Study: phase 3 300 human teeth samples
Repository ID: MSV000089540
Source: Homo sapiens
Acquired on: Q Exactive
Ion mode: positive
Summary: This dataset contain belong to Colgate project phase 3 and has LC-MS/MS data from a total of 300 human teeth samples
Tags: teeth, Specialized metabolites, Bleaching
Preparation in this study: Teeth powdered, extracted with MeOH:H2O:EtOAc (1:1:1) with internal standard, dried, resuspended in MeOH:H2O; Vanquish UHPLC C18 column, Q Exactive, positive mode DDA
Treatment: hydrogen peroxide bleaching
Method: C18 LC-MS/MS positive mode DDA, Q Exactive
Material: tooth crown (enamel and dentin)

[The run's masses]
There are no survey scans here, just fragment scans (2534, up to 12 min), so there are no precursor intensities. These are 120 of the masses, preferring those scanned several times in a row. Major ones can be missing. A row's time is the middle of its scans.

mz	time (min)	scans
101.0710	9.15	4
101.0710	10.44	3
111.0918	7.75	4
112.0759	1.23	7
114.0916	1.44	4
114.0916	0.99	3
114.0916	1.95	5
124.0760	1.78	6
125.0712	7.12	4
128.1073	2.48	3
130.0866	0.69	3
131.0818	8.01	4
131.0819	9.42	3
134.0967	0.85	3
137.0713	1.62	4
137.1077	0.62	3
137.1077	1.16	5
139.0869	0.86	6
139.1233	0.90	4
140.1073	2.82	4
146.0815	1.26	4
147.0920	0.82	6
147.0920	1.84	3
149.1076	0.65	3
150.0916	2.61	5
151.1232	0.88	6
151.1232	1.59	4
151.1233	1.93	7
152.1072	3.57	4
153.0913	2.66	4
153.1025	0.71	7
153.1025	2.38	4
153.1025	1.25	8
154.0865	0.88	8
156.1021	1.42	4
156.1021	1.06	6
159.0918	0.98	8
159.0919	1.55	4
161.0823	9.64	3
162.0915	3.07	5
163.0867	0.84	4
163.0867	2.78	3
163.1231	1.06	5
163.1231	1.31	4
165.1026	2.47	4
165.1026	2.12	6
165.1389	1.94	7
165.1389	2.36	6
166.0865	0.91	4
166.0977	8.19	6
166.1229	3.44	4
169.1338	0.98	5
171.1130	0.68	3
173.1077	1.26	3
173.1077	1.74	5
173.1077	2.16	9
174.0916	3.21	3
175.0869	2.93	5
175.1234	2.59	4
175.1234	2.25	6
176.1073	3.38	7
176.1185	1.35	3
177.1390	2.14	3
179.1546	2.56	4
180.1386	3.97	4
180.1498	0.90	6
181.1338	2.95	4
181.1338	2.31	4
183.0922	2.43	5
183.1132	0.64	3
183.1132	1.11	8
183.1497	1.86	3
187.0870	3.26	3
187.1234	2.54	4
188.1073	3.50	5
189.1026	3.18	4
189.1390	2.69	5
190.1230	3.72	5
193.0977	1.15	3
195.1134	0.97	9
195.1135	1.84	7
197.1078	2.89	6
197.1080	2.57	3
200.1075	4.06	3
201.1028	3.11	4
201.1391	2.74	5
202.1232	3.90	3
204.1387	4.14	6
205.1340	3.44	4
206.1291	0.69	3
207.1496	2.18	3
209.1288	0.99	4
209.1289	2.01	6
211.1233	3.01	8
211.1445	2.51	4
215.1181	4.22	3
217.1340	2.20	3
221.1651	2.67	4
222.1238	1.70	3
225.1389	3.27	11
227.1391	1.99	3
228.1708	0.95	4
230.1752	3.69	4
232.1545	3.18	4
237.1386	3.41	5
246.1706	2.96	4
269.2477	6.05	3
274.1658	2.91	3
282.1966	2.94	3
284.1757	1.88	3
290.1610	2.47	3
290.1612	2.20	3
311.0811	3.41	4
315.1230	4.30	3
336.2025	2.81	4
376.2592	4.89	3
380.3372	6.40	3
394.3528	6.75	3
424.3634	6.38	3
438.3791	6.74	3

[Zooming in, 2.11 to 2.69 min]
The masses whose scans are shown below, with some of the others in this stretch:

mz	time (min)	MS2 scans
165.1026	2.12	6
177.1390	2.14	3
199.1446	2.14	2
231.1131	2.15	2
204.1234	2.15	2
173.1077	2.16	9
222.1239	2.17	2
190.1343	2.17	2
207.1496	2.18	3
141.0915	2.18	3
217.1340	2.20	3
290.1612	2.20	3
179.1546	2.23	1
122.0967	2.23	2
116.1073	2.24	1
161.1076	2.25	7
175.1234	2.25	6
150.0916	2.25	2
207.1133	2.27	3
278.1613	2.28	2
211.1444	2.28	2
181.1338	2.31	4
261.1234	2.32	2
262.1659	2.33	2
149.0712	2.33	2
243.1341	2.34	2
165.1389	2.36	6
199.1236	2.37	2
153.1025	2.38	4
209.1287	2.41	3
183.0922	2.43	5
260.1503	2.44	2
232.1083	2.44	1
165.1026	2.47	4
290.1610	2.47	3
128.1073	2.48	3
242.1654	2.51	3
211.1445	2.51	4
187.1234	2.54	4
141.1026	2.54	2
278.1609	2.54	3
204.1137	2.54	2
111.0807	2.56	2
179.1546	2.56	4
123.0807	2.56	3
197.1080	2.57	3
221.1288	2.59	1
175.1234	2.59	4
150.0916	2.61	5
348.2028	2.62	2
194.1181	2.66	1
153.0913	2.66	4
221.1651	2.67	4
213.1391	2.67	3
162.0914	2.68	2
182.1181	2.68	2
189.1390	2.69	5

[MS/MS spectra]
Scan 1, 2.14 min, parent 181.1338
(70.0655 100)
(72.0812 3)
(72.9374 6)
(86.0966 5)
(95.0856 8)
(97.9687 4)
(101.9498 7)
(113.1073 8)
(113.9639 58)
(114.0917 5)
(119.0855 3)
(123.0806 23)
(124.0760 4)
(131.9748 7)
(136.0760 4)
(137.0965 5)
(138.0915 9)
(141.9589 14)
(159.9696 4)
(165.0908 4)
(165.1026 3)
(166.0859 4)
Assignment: Best ion formula, uncertain: C10H17N2O+.
Assigned peaks:
138.0915: C8H12NO+
137.0965: C9H13O+
136.0760: C8H10NO+
124.0760: C7H10NO+
123.0806: C8H11O+
114.0917: C6H12NO+
113.1073: C6H13N2+
95.0856: C7H11+
86.0966: C5H12N+
70.0655: C4H8N+

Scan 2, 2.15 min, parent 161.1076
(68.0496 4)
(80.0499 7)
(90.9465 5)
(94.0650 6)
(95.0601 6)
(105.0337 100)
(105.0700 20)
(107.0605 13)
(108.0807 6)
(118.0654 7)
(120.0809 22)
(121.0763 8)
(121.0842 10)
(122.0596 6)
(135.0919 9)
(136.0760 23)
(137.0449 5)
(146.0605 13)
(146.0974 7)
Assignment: Best ion formula, uncertain: C10H13N2+. Some main peaks are unassigned, so the spectrum may be mixed.

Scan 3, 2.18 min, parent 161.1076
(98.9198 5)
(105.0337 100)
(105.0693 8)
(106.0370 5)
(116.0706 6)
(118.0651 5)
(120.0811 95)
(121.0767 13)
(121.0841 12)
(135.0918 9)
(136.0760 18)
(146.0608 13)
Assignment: Best ion formula, uncertain: C10H13N2+. Some main peaks are unassigned, so the spectrum may be mixed.

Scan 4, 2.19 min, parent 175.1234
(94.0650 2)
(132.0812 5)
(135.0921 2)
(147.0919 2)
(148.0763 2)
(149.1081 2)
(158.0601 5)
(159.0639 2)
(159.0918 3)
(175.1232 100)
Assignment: Likely formula C11H14N2 ([M+H]+, ion C11H15N2+).
Assigned peaks:
175.1232: C11H15N2+ (precursor)
159.0918: C10H11N2+
149.1081: C9H13N2+
147.0919: C9H11N2+
135.0921: C8H11N2+
132.0812: C9H10N+
94.0650: C6H8N+
Candidates for C11H14N2 [M+H]+, with the chance of each:
N-[3,6-dimethyl-2-(methylideneamino)phenyl]ethanimine, C=Nc1c(C)ccc(C)c1N=CC: 0.16
N-[4,5-dimethyl-2-(methylideneamino)phenyl]ethanimine, C=Nc1cc(C)c(C)cc1N=CC: 0.14
CC1=NC2=C(C=C=C1)CCN(C)C2: 0.11
5-cyclopropyl-1,2,3,4-tetrahydro-1,7-naphthyridine, c1ncc(C2CC2)c2c1NCCC2: 0.08
none of these: 0.51

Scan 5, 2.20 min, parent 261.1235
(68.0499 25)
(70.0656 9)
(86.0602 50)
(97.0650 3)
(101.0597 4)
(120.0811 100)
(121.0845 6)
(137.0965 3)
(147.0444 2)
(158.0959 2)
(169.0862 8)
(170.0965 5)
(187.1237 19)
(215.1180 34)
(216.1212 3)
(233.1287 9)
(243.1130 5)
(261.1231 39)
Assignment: [M+H]+ of C14H16N2O3; probably cyclo(-L-Phe-D-6-Hyp), O=C1C(Cc2ccccc2)N=C(O)C2(O)CCCN12 or a near isomer. Class: Carboxylic acids and derivatives.
Assigned peaks:
261.1231: C14H17N2O3+ (precursor)
243.1130: C14H15N2O2+
233.1287: C13H17N2O2+
215.1180: C13H15N2O+
187.1237: C12H15N2+
170.0965: C12H12N+
169.0862: C9H13O3+
120.0811: C8H10N+
86.0602: C4H8NO+
70.0656: C4H8N+
68.0499: C4H6N+
Candidates for C14H16N2O3 [M+H]+, with the chance of each:
cyclo(-L-Phe-D-6-Hyp), O=C1C(Cc2ccccc2)N=C(O)C2(O)CCCN12: 0.15
cyclo(Phe-4-Hyp), O=C1C(Cc2ccccc2)N=C(O)C2CC(O)CN12: 0.15
3S-hydroxylcyclo(S-Pro-S-Phe), O=C1NC(Cc2ccccc2)C(=O)N2C(O)CCC12: 0.08
none of these: 0.62

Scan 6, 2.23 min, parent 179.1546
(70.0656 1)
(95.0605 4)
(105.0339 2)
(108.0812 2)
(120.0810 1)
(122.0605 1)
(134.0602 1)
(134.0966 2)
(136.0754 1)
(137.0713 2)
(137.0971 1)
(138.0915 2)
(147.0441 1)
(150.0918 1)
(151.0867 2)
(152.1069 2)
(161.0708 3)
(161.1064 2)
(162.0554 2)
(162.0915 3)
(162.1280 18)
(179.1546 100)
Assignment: Best ion formula, uncertain: C11H19N2+.
Assigned peaks:
179.1546: C11H19N2+ (precursor)
162.1280: C11H16N+
134.0966: C9H12N+
120.0810: C8H10N+
108.0812: C7H10N+
95.0605: C5H7N2+
70.0656: C4H8N+

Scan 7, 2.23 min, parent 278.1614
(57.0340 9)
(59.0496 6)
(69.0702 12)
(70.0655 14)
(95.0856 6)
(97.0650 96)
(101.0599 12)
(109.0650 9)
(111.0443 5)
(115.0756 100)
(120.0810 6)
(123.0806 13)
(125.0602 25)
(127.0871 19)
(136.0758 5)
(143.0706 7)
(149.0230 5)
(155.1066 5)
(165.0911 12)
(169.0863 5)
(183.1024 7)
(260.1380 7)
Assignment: Likely formula C12H20O6 ([M+NH4]+, ion C12H24NO6+).
Assigned peaks:
183.1024: C10H15O3+
169.0863: C9H13O3+
165.0911: C10H13O2+
155.1066: C9H15O2+
149.0230: C8H5O3+
143.0706: C7H11O3+
125.0602: C7H9O2+
123.0806: C8H11O+
115.0756: C6H11O2+
111.0443: C6H7O2+
109.0650: C7H9O+
101.0599: C5H9O2+
97.0650: C6H9O+
95.0856: C7H11+
69.0702: C5H9+
59.0496: C3H7O+
57.0340: C3H5O+

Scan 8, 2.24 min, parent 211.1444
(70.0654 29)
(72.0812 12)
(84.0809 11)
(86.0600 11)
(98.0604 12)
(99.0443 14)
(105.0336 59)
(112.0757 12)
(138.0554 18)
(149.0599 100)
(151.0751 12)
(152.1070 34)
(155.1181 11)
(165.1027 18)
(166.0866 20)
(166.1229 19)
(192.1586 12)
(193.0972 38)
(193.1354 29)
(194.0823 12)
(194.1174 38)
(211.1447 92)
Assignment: Likely formula C11H18N2O2 ([M+H]+, ion C11H19N2O2+).
Assigned peaks:
211.1447: C11H19N2O2+ (precursor)
194.1174: C11H16NO2+
166.1229: C10H16NO+
166.0866: C9H12NO2+
165.1027: C9H13N2O+
155.1181: C8H15N2O+
152.1070: C9H14NO+
151.0751: C9H11O2+
138.0554: C7H8NO2+
112.0757: C6H10NO+
105.0336: C7H5O+
99.0443: C5H7O2+
98.0604: C5H8NO+
86.0600: C4H8NO+
84.0809: C5H10N+
72.0812: C4H10N+
70.0654: C4H8N+

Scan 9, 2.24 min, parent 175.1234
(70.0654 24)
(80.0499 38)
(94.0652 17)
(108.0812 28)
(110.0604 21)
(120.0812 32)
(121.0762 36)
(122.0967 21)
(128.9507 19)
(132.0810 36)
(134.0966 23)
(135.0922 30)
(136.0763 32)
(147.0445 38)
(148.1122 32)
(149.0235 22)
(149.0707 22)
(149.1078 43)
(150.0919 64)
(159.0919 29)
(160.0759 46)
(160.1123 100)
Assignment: Best ion formula, uncertain: C11H15N2+. A better scan would help confirm this.
Assigned peaks:
159.0919: C10H11N2+
149.1078: C9H13N2+
148.1122: C10H14N+
135.0922: C8H11N2+
134.0966: C9H12N+
132.0810: C9H10N+
122.0967: C8H12N+
121.0762: C7H9N2+
120.0812: C8H10N+
108.0812: C7H10N+
94.0652: C6H8N+
80.0499: C5H6N+
70.0654: C4H8N+

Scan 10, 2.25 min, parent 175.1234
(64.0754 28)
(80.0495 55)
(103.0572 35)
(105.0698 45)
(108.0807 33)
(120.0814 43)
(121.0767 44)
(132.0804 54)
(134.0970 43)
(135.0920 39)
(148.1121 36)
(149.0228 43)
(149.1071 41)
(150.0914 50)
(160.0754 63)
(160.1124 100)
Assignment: Composition C11H15N2+; not identified further. A better scan would help confirm this.
Assigned peaks:
149.1071: C9H13N2+
148.1121: C10H14N+
135.0920: C8H11N2+
134.0970: C9H12N+
132.0804: C9H10N+
121.0767: C7H9N2+
120.0814: C8H10N+
108.0807: C7H10N+
105.0698: C8H9+
80.0495: C5H6N+

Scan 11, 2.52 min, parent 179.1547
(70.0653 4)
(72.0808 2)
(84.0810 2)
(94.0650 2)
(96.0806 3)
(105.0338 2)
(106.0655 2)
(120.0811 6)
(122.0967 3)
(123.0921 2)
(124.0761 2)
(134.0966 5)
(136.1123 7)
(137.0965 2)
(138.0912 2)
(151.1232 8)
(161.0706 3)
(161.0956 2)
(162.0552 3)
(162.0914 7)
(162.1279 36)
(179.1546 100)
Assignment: Likely formula C11H18N2 ([M+H]+, ion C11H19N2+).
Assigned peaks:
179.1546: C11H19N2+ (precursor)
162.1279: C11H16N+
151.1232: C9H15N2+
136.1123: C9H14N+
134.0966: C9H12N+
123.0921: C7H11N2+
122.0967: C8H12N+
120.0811: C8H10N+
106.0655: C7H8N+
96.0806: C6H10N+
94.0650: C6H8N+
84.0810: C5H10N+
72.0808: C4H10N+
70.0653: C4H8N+

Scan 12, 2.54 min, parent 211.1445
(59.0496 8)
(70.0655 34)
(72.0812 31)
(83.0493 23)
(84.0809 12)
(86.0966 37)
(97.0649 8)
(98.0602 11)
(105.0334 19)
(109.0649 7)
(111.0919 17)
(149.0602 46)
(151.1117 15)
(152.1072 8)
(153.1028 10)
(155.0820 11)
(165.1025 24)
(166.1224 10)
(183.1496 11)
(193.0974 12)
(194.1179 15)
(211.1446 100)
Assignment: Best ion formula, uncertain: C11H19N2O2+.
Assigned peaks:
211.1446: C11H19N2O2+ (precursor)
194.1179: C11H16NO2+
183.1496: C10H19N2O+
166.1224: C10H16NO+
165.1025: C9H13N2O+
155.0820: C7H11N2O2+
153.1028: C8H13N2O+
152.1072: C9H14NO+
151.1117: C10H15O+
111.0919: C6H11N2+
109.0649: C7H9O+
105.0334: C7H5O+
98.0602: C5H8NO+
97.0649: C6H9O+
86.0966: C5H12N+
84.0809: C5H10N+
83.0493: C5H7O+
72.0812: C4H10N+
70.0655: C4H8N+
59.0496: C3H7O+
Candidates, with the chance of each:
3,4-Methylenedioxy-N-methylamphetamine (MDMA), CNC(C)Cc1ccc2c(c1)OCO2 as [M+NH4]+: 0.14
Cyclo(proline-leucine), CC(C)CC1NC(=O)C2CCCN2C1=O as [M+H]+: 0.06
none of these: 0.80

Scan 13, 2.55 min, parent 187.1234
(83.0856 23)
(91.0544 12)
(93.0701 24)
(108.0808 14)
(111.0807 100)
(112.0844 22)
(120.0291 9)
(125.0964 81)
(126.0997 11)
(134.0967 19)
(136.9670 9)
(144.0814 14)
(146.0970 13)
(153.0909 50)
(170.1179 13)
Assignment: Small ions: 146.0970 C10H12N+, 144.0814 C10H10N+, 134.0967 C9H12N+, 108.0808 C7H10N+, 93.0701 C7H9+, 91.0544 C7H7+, 83.0856 C6H11+.

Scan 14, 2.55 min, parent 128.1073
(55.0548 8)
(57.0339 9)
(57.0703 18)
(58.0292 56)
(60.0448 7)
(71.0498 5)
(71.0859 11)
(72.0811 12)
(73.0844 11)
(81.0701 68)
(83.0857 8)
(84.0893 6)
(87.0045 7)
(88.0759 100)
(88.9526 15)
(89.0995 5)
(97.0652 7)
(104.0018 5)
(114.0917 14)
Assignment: Composition C7H14NO+; not identified further.
Assigned peaks:
114.0917: C6H12NO+
97.0652: C6H9O+
88.0759: C4H10NO+
83.0857: C6H11+
81.0701: C6H9+
72.0811: C4H10N+
71.0859: C5H11+
71.0498: C4H7O+
60.0448: C2H6NO+
58.0292: C2H4NO+
57.0703: C4H9+
57.0339: C3H5O+
55.0548: C4H7+

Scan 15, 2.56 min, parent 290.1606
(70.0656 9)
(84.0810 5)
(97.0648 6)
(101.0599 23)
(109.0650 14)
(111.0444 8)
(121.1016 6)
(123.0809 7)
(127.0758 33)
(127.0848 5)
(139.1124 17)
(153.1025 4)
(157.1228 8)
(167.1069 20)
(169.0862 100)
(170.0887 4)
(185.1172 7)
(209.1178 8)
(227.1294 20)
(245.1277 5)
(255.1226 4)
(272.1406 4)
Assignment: Likely formula C13H20O6 ([M+NH4]+, ion C13H24NO6+).
Assigned peaks:
255.1226: C13H19O5+
209.1178: C12H17O3+
185.1172: C10H17O3+
169.0862: C9H13O3+
167.1069: C10H15O2+
157.1228: C9H17O2+
139.1124: C9H15O+
127.0758: C7H11O2+
123.0809: C8H11O+
121.1016: C9H13+
111.0444: C6H7O2+
109.0650: C7H9O+
101.0599: C5H9O2+
97.0648: C6H9O+
Candidates for C13H20O6 [M+NH4]+, with the chance of each:
6,8-dioxotridecanedioic acid, O=C(O)CCCCC(=O)CC(=O)CCCCC(=O)O: 0.05
CCC1CC(=O)OC(C)CC(=O)OC(C)CC(=O)O1: 0.03
CC(C)(CC(=O)CC(=O)CC(C)(C)C(=O)O)C(=O)O (in silico): 0.03
none of these: 0.89

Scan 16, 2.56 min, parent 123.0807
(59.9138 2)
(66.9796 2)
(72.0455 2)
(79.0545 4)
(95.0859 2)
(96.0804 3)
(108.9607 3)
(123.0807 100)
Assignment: Composition C8H11O+; not identified further.

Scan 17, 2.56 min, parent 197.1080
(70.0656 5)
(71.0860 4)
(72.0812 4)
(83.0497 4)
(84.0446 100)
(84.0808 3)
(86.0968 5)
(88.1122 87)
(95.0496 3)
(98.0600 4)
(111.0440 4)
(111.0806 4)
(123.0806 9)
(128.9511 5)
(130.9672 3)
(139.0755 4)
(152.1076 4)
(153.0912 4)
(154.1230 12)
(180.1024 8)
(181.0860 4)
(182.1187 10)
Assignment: No confident match or formula.

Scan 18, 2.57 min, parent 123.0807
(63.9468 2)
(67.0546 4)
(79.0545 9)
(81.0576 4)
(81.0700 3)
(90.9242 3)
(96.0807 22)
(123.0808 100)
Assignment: Likely formula C8H10O ([M+H]+, ion C8H11O+).

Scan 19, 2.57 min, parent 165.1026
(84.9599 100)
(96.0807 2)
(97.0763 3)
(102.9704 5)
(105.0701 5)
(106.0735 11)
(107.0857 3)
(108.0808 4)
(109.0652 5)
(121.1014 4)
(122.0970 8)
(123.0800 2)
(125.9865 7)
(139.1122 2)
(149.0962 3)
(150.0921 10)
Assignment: Composition C9H13N2O+; not identified further. A better scan would help confirm this. Some main peaks are unassigned, so the spectrum may be mixed.

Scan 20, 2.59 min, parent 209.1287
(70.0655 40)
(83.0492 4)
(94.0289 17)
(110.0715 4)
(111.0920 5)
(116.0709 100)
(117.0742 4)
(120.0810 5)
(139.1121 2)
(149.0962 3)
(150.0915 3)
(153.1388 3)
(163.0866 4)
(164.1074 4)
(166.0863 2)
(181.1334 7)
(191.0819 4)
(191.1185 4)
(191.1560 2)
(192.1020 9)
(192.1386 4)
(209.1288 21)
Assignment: Composition C11H17N2O2+; not identified further.
Assigned peaks:
209.1288: C11H17N2O2+ (precursor)
192.1020: C11H14NO2+
181.1334: C10H17N2O+
164.1074: C10H14NO+
163.0866: C9H11N2O+
120.0810: C8H10N+
116.0709: C5H10NO2+
111.0920: C6H11N2+
94.0289: C5H4NO+
83.0492: C5H7O+
70.0655: C4H8N+

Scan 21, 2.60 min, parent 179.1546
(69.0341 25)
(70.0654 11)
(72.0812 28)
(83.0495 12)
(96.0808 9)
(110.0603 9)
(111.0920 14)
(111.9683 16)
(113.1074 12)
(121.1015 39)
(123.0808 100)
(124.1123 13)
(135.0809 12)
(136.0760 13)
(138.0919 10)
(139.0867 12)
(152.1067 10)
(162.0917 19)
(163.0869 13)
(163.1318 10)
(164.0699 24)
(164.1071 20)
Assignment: Composition C11H19N2+; not identified further. A better scan would help confirm this. Some main peaks are unassigned, so the spectrum may be mixed.

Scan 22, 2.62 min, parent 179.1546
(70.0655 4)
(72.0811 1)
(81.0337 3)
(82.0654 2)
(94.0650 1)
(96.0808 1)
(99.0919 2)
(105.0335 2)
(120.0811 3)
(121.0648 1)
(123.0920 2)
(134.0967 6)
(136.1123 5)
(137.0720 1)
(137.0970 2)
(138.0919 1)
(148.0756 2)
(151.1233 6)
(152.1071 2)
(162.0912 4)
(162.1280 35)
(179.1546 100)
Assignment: Likely formula C11H18N2 ([M+H]+, ion C11H19N2+).
Assigned peaks:
179.1546: C11H19N2+ (precursor)
162.1280: C11H16N+
151.1233: C9H15N2+
136.1123: C9H14N+
134.0967: C9H12N+
123.0920: C7H11N2+
120.0811: C8H10N+
99.0919: C5H11N2+
82.0654: C5H8N+
70.0655: C4H8N+

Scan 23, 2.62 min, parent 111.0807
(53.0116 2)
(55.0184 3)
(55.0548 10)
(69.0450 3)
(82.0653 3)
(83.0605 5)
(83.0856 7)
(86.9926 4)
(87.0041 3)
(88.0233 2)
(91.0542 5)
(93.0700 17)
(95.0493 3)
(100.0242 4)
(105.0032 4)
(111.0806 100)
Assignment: Composition C7H11O+; not identified further.
Assigned peaks:
111.0806: C7H11O+ (precursor)
95.0493: C6H7O+
93.0700: C7H9+
83.0856: C6H11+
55.0548: C4H7+
55.0184: C3H3O+

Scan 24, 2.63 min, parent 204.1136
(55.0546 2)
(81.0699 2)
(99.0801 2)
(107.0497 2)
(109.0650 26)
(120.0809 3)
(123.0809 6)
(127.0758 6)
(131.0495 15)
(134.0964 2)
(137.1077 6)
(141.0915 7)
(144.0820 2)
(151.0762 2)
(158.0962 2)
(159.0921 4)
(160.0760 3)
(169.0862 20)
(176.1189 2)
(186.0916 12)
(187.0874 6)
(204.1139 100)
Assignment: Composition C11H14N3O+; not identified further.
Assigned peaks:
204.1139: C11H14N3O+ (precursor)
187.0874: C11H11N2O+
176.1189: C10H14N3+
160.0760: C10H10NO+
159.0921: C10H11N2+
144.0820: C10H10N+
137.1077: C8H13N2+
134.0964: C9H12N+
131.0495: C9H7O+
123.0809: C8H11O+
120.0809: C8H10N+
109.0650: C7H9O+
107.0497: C7H7O+
99.0801: C6H11O+
81.0699: C6H9+
55.0546: C4H7+

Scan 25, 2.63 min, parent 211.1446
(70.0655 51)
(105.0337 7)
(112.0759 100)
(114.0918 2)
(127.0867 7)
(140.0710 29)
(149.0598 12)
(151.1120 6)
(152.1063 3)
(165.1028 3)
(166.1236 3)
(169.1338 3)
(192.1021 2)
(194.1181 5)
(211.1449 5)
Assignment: Composition C11H19N2O2+; not identified further. Class: Carboxylic acids and derivatives.
Assigned peaks:
211.1449: C11H19N2O2+ (precursor)
194.1181: C11H16NO2+
151.1120: C10H15O+
140.0710: C7H10NO2+
127.0867: C6H11N2O+
112.0759: C6H10NO+
105.0337: C7H5O+
70.0655: C4H8N+

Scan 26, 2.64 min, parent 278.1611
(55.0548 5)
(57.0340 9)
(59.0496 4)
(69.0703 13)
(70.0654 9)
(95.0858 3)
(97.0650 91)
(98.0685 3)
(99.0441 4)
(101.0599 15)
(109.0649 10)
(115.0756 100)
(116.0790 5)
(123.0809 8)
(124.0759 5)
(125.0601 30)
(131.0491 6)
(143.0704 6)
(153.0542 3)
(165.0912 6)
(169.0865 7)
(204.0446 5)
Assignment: Likely formula C12H20O6 ([M+NH4]+, ion C12H24NO6+).
Assigned peaks:
169.0865: C9H13O3+
165.0912: C10H13O2+
143.0704: C7H11O3+
131.0491: C9H7O+
125.0601: C7H9O2+
123.0809: C8H11O+
115.0756: C6H11O2+
109.0649: C7H9O+
101.0599: C5H9O2+
99.0441: C5H7O2+
97.0650: C6H9O+
69.0703: C5H9+
59.0496: C3H7O+
57.0340: C3H5O+
55.0548: C4H7+

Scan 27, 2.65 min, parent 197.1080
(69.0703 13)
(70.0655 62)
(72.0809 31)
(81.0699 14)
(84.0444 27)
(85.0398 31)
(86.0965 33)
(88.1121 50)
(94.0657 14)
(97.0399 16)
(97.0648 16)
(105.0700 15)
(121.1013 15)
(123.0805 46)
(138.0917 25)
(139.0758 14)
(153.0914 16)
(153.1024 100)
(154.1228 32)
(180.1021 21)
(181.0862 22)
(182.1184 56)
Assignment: Small ions: 121.1013 C9H13+, 105.0700 C8H9+, 81.0699 C6H9+, 72.0809 C4H10N+, 69.0703 C5H9+.

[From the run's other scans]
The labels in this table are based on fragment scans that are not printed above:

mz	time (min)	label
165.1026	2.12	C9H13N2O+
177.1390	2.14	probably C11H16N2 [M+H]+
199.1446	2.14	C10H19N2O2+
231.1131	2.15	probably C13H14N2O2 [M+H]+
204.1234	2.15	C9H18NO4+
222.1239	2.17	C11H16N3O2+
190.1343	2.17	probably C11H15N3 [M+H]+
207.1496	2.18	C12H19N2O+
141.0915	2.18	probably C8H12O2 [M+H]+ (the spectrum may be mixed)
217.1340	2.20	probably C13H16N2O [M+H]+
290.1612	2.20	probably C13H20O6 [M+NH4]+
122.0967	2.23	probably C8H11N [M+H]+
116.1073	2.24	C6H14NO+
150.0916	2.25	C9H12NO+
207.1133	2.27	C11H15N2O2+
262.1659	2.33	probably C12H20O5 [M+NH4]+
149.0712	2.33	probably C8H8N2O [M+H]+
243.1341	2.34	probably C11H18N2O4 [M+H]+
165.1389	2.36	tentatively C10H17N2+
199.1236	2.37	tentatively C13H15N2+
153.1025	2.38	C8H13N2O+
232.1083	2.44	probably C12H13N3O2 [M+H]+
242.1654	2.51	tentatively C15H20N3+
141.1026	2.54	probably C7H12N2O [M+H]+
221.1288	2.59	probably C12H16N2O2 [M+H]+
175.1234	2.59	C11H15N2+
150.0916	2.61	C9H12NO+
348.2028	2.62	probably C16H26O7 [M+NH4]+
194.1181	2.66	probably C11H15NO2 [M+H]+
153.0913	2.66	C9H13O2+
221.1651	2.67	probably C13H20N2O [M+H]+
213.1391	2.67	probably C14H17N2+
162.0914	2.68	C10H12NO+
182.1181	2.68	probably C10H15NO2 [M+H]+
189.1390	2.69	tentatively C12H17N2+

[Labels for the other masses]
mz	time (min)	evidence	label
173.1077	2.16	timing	probably [M+H-NH3]+ of the molecule that gives 190.1343 (C11H15N3)
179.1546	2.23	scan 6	tentatively C11H19N2+
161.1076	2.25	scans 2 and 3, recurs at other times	tentatively C10H13N2+ (the spectrum may be mixed) (perhaps background, or a peak's tail)
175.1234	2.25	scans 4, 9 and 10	probably C11H14N2 [M+H]+
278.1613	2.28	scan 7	probably C12H20O6 [M+NH4]+
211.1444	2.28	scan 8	probably C11H18N2O2 [M+H]+
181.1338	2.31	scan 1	tentatively C10H17N2O+
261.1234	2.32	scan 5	likely cyclo(-L-Phe-D-6-Hyp) or an isomer, C14H16N2O3 [M+H]+
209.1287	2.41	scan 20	C11H17N2O2+
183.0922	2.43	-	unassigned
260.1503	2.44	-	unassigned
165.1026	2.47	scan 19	probably C9H13N2O+ (the spectrum may be mixed)
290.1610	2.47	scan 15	probably C13H20O6 [M+NH4]+
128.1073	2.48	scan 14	C7H14NO+
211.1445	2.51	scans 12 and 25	tentatively C11H19N2O2+
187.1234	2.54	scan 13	unassigned
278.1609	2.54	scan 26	probably C12H20O6 [M+NH4]+
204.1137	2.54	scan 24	C11H14N3O+
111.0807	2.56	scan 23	C7H11O+
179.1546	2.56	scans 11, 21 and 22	probably C11H18N2 [M+H]+
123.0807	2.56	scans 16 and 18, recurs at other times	probably C8H10O [M+H]+ (perhaps background, or a peak's tail)
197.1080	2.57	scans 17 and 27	unassigned

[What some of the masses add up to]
- At 2.17 min, 2 masses probably come from one molecule, C11H15N3: 190.1343 [M+H]+ and 173.1077 [M+H-NH3]+.